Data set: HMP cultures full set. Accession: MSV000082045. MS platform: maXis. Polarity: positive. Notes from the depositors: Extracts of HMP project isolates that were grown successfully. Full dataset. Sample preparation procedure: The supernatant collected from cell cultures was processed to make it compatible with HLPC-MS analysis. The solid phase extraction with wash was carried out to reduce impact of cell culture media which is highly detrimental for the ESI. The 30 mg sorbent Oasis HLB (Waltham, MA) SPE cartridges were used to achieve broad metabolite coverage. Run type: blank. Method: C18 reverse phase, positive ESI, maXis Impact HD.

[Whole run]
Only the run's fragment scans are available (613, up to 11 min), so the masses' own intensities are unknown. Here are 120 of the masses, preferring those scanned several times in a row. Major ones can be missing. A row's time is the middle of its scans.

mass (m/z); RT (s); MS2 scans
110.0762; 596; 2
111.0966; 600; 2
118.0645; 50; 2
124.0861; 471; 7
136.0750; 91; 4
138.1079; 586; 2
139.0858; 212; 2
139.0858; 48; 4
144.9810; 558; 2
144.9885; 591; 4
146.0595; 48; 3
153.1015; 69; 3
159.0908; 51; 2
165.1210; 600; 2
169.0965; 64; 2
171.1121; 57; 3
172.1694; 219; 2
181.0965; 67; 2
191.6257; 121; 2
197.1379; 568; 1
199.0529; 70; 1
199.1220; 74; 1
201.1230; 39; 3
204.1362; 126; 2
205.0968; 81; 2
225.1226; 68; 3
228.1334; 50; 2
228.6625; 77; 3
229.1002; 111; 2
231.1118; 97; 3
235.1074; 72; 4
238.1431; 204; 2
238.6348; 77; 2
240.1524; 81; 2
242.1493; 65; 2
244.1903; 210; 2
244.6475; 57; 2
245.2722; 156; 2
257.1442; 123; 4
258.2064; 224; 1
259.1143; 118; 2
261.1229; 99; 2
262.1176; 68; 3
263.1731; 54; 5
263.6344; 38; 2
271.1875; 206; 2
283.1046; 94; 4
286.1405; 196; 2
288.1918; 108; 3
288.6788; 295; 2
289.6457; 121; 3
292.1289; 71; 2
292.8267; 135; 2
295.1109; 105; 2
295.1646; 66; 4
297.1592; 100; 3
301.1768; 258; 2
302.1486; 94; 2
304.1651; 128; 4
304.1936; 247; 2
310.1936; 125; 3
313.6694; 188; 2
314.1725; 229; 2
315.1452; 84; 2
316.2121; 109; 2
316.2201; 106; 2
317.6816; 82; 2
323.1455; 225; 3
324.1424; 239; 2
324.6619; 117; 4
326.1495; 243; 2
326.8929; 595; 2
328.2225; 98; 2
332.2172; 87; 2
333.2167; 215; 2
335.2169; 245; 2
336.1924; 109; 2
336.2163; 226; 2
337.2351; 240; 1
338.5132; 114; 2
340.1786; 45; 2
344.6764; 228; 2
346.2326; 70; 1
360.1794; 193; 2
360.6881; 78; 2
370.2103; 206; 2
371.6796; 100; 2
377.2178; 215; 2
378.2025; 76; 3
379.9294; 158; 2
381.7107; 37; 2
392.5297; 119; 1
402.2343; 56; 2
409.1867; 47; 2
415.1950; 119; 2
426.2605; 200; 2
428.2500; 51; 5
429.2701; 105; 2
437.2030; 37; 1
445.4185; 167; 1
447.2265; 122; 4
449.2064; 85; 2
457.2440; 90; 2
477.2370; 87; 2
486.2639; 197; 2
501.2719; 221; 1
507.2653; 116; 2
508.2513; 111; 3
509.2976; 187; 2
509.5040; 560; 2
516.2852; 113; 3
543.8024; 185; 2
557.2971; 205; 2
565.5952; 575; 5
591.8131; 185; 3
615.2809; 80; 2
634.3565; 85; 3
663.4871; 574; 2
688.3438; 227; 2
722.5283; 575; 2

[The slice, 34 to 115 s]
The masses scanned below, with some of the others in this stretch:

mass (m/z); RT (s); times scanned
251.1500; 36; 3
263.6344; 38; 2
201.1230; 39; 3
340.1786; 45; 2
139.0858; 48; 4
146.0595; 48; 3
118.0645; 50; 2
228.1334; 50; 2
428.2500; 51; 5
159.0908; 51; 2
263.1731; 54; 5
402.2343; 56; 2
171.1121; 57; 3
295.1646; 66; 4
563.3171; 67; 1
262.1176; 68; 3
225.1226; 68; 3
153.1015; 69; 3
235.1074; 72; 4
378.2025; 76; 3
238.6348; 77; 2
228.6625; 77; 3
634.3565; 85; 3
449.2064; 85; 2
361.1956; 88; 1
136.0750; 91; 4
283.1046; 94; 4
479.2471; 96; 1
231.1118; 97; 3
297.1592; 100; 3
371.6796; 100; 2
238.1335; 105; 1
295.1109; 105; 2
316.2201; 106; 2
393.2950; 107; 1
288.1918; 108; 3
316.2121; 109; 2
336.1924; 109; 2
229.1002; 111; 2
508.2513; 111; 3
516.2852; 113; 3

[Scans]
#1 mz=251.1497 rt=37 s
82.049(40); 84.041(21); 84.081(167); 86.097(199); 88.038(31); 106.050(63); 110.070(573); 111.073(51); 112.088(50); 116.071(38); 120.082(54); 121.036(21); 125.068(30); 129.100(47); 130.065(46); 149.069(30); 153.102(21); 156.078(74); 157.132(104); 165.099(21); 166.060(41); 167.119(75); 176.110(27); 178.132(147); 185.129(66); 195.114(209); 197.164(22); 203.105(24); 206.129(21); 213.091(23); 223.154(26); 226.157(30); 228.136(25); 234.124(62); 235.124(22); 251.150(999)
Ion C12H19N4O2+, likely [M+H]+ of C12H18N4O2; structure open. Estimated probability 0.83. Class: Carboxylic acids and derivatives.
Peak formulas, by exact mass:
  84.081 C5H10N+
  86.097 C5H12N+
  110.070 C5H8N3+
  116.071 C5H10NO2+
  130.065 C9H8N+
  157.132 C8H17N2O+
  166.060 C7H8N3O2+
  178.132 C10H16N3+
  185.129 C9H17N2O2+
  195.114 C10H15N2O2+
  223.154 C11H19N4O+
  234.124 C12H16N3O2+
  251.150 C12H19N4O2+ precursor

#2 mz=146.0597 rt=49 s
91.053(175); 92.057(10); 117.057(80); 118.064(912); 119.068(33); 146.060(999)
Composition C9H8NO+; not identified further. Estimated probability 1.00.
Peak formulas, by exact mass:
  91.053 C7H7+
  118.064 C8H8N+
  146.060 C9H8NO+ precursor

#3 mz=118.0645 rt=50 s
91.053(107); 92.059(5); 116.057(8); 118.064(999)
Composition C8H8N+; not identified further. Estimated probability 0.99.
Peak formulas, by exact mass:
  91.053 C7H7+
  118.064 C8H8N+ precursor

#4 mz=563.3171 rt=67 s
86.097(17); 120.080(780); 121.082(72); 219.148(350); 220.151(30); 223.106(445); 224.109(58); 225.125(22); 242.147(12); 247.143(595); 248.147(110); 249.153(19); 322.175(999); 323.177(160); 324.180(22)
Ion C27H43N6O7+, likely [M+H]+ of C27H42N6O7; structure open. Estimated probability 0.84. Class: Polypeptides.
Peak formulas, by exact mass:
  219.148 C13H19N2O+
  223.106 C11H15N2O3+
  247.143 C14H19N2O2+
  322.175 C16H24N3O4+

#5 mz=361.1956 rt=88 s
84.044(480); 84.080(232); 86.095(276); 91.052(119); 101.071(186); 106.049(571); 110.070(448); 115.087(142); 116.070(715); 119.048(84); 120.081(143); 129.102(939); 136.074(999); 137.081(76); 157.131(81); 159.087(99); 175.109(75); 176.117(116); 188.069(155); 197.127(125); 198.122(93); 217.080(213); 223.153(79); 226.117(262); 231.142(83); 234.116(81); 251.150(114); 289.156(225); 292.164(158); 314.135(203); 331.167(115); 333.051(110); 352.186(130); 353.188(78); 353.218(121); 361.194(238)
Low-mass fragments fit 116.070 C5H10NO2+, 115.087 C5H11N2O+, 106.049 C3H8NO3+, 101.071 C4H9N2O+, 86.095 C5H12N+, 84.080 C5H10N+. Often a marker: 86.095 (leucine or isoleucine immonium), 84.080 (lysine or pipecolate immonium); isomers are possible.

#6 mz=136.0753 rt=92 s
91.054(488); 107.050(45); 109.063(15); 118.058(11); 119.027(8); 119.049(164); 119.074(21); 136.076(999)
Composition C8H10NO+; not identified further. Possibly formed in the source. Estimated probability 1.00.
Peak formulas, by exact mass:
  91.054 C7H7+
  119.049 C8H7O+
  136.076 C8H10NO+ precursor

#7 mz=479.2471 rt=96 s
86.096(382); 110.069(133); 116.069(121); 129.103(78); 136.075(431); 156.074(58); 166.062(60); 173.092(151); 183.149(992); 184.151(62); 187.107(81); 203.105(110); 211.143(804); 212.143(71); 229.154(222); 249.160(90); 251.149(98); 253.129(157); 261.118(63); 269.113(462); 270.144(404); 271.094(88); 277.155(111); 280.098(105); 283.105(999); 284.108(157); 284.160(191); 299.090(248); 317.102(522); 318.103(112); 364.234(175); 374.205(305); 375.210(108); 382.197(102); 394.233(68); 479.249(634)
Ion C23H35N4O7+, likely [M+H]+ of C23H34N4O7; structure open. Estimated probability 0.94.
Ranked candidates for C23H34N4O7 [M+H]+:
  6% CCC(C)C(NC(=O)C1CCCN1)C(=O)NC(Cc1ccc(O)cc1)C(=O)NC(CO)C(=O)O (in silico)
  4% CC(C)CC(NC(=O)C1CCCN1)C(=O)NC(Cc1ccc(O)cc1)C(=O)NC(CO)C(=O)O (in silico)
  90% none of these
Peak formulas, by exact mass:
  86.096 C5H12N+
  136.075 C8H10NO+
  173.092 C7H13N2O3+
  183.149 C10H19N2O+
  187.107 C8H15N2O3+
  203.105 C13H15O2+
  211.143 C11H19N2O2+
  212.143 C15H18N+
  229.154 C11H21N2O3+
  249.160 C14H21N2O2+
  261.118 C9H17N4O5+
  269.113 C12H17N2O5+
  270.144 C12H20N3O4+
  277.155 C15H21N2O3+
  283.105 C13H17NO6+•
  284.160 C13H22N3O4+
  317.102 C17H17O6+
  374.205 C20H28N3O4+
  382.197 C18H28N3O6+
  394.233 C20H32N3O5+
  479.249 C23H35N4O7+ precursor

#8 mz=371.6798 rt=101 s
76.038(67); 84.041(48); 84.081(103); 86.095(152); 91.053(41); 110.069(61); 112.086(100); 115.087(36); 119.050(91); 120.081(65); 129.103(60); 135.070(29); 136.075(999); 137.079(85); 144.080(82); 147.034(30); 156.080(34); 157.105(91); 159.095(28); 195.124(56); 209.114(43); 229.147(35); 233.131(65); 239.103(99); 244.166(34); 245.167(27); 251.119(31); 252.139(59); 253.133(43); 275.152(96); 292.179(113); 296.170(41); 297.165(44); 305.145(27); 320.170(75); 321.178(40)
Low-mass fragments fit 144.080 C10H10N+, 129.103 C6H13N2O+, 86.095 C5H12N+, 84.081 C5H10N+, 76.038 C2H6NO2+. Often a marker: 86.095 (leucine or isoleucine immonium); isomers are possible.

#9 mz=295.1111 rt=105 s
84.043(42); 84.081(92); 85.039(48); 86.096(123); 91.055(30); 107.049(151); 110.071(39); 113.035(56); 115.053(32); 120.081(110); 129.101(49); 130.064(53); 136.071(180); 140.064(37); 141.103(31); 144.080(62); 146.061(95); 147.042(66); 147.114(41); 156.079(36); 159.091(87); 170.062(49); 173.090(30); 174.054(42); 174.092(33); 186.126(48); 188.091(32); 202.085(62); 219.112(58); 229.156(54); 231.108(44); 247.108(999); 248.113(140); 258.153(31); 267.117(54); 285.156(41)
Best ion formula, uncertain: C14H19N2O3S+. A better scan would help confirm this. Estimated probability 0.73.
Ranked candidates for C14H18N2O3S [M+H]+:
  30% CSCCC1NC(=O)C(Cc2ccc(O)cc2)NC1=O
  70% none of these
Peak formulas, by exact mass:
  84.081 C5H10N+
  85.039 C3H5N2O+
  86.096 C5H12N+
  107.049 C7H7O+
  113.035 C4H5N2O2+
  129.101 C6H13N2O+
  130.064 C9H8N+
  144.080 C10H10N+
  159.091 C10H11N2+
  170.062 C8H12NOS+
  174.054 C10H8NO2+
  202.085 C12H12NO2+
  219.112 C12H15N2O2+
  247.108 C13H15N2O3+
  267.117 C13H19N2O2S+

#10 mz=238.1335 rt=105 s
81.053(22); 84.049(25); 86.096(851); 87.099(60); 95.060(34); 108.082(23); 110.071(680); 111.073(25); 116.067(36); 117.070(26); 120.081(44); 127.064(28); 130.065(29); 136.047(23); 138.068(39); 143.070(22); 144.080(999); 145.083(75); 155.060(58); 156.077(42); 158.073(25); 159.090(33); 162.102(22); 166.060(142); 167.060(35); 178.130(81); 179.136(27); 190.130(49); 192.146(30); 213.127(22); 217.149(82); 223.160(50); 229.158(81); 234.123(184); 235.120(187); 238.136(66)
Formula candidates: C15H16N3+ 0.81. If right, neutral C15H15N3, [M+H]+. Assuming C15H16N3+: fragment formulas: 155.060 C10H7N2+, 144.080 C10H10N+, 110.071 C5H8N3+.

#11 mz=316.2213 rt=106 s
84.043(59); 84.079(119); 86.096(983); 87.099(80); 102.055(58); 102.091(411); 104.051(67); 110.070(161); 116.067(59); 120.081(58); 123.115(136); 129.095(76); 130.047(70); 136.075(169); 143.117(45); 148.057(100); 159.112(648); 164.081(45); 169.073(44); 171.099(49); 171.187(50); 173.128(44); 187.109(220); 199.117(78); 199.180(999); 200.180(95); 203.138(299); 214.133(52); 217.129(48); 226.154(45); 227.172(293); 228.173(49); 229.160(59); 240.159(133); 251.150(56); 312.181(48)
Ion C15H30N3O4+, likely [M+H]+ of C15H29N3O4; structure open. A better scan would help confirm this. Estimated probability 0.90.
Peak formulas, by exact mass:
  84.043 C4H6NO+
  84.079 C5H10N+
  86.096 C5H12N+
  102.055 C4H8NO2+
  102.091 C5H12NO+
  110.070 C5H8N3+
  136.075 C8H10NO+
  143.117 C7H15N2O+
  159.112 C7H15N2O2+
  164.081 C8H10N3O+
  173.128 C8H17N2O2+
  199.180 C11H23N2O+
  203.138 C9H19N2O3+
  214.133 C13H16N3+
  226.154 C11H20N3O2+
  240.159 C13H22NO3+

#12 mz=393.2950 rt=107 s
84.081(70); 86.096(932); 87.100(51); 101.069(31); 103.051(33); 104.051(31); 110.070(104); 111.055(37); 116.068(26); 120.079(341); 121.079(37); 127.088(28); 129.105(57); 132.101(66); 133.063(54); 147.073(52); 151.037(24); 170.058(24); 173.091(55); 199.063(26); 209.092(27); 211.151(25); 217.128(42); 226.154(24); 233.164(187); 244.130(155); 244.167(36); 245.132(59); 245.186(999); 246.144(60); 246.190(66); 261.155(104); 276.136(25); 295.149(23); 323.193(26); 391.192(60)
Low-mass fragments fit 86.096 C5H12N+, 84.081 C5H10N+. Often a marker: 86.096 (leucine or isoleucine immonium); isomers are possible.

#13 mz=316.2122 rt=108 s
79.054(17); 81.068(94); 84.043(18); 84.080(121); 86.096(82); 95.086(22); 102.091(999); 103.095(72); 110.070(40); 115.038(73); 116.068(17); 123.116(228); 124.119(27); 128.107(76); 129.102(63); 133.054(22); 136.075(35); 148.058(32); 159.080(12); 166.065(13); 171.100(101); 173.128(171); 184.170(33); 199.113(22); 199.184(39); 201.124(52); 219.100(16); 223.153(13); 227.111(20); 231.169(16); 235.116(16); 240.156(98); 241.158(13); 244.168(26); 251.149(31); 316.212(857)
Ion C16H30NO5+, likely [M+H]+ of C16H29NO5; structure open. A better scan would help confirm this. Estimated probability 0.85.
Ranked candidates for C16H29NO5 [M+H]+:
  9% COC(=O)CCC(=O)OCCN1C(C)(C)CC(O)CC1(C)C
  3% CC1(C)CC(OC(=O)CCCC(=O)O)CC(C)(C)N1CCO (in silico)
  88% none of these
Peak formulas, by exact mass:
  81.068 C6H9+
  84.080 C5H10N+
  86.096 C5H12N+
  102.091 C5H12NO+
  115.038 C5H7O3+
  123.116 C9H15+
  128.107 C7H14NO+
  171.100 C9H15O3+
  316.212 C16H30NO5+ precursor

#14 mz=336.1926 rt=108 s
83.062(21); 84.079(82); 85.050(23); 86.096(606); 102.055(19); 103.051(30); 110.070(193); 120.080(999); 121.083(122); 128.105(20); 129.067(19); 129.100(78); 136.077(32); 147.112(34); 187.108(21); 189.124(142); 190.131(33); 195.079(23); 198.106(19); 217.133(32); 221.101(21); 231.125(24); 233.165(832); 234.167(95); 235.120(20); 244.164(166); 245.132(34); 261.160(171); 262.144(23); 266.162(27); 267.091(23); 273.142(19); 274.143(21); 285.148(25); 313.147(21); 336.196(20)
[M+H]+ of C17H25N3O4; a weak lead is Leu-Phe-Gly, CC(C)CC(N)C(=O)NC(Cc1ccccc1)C(=O)NCC(=O)O or something close to it. Estimated probability 0.52. Class: Polypeptides.
Ranked candidates for C17H25N3O4 [M+H]+:
  38% Leu-Phe-Gly, CC(C)CC(N)C(=O)NC(Cc1ccccc1)C(=O)NCC(=O)O
  7% Ile-Phe-Gly, CCC(C)C(N)C(=O)NC(Cc1ccccc1)C(=O)NCC(=O)O
  55% none of these
Peak formulas, by exact mass:
  84.079 C5H10N+
  86.096 C5H12N+
  110.070 C5H8N3+
  189.124 C8H17N2O3+
  233.165 C14H21N2O+
  244.164 C11H22N3O3+
  261.160 C15H21N2O2+

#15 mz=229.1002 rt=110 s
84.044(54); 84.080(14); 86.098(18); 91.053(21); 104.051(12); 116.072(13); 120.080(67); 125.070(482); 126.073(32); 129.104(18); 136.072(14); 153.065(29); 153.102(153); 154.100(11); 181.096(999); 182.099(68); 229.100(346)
[M+H]+ of C10H16N2O2S; a weak lead is cyclo(methionylpropyl), CSCCC1NC(=O)C2CCCN2C1=O or something close to it. Estimated probability 0.59.
Peak formulas, by exact mass:
  84.044 C4H6NO+
  125.070 C6H9N2O+
  153.102 C8H13N2O+
  181.096 C9H13N2O2+
  229.100 C10H17N2O2S+ precursor

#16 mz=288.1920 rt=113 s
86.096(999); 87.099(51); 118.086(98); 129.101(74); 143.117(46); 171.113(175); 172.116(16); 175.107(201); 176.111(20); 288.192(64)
[M+H]+ of C13H25N3O4; a weak lead is Ile-Gly-Val, CCC(C)C(N)C(=O)NCC(=O)NC(C(=O)O)C(C)C or something close to it. Estimated probability 0.56. Class: Polypeptides.
Peak formulas, by exact mass:
  86.096 C5H12N+
  118.086 C5H12NO2+
  129.101 C6H13N2O+
  143.117 C7H15N2O+
  171.113 C8H15N2O2+
  175.107 C7H15N2O3+
  288.192 C13H26N3O4+ precursor

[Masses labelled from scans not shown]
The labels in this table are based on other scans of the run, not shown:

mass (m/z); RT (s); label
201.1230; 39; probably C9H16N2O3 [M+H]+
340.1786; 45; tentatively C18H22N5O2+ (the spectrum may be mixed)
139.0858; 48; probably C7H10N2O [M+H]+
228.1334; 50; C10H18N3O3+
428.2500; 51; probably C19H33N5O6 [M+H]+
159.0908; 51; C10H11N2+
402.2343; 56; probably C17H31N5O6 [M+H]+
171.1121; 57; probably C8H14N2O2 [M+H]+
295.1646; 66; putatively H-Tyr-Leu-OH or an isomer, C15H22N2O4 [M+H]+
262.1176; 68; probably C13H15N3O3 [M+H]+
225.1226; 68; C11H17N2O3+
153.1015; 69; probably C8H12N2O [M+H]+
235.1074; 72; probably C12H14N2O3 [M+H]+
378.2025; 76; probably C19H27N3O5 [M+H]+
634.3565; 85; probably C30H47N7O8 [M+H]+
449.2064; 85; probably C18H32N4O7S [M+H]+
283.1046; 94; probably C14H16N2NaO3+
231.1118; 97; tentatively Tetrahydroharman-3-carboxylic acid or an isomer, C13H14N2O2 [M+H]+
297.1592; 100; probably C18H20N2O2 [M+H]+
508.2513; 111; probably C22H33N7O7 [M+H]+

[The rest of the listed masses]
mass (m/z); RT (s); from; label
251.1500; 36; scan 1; probably C12H18N4O2 [M+H]+
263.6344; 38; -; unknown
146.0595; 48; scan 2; C9H8NO+
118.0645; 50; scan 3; C8H8N+
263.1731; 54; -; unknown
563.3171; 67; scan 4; probably C27H42N6O7 [M+H]+
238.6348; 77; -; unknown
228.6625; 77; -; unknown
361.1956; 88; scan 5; unknown
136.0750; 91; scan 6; C8H10NO+
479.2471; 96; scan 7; probably C23H34N4O7 [M+H]+
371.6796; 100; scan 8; unknown
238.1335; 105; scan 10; unknown
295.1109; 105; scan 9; tentatively C14H19N2O3S+
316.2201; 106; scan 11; probably C15H29N3O4 [M+H]+
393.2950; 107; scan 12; unknown
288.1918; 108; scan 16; tentatively Ile-Gly-Val or an isomer, C13H25N3O4 [M+H]+
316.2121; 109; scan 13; probably C16H29NO5 [M+H]+
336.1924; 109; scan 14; tentatively Leu-Phe-Gly or an isomer, C17H25N3O4 [M+H]+
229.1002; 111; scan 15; tentatively cyclo(methionylpropyl) or an isomer, C10H16N2O2S [M+H]+
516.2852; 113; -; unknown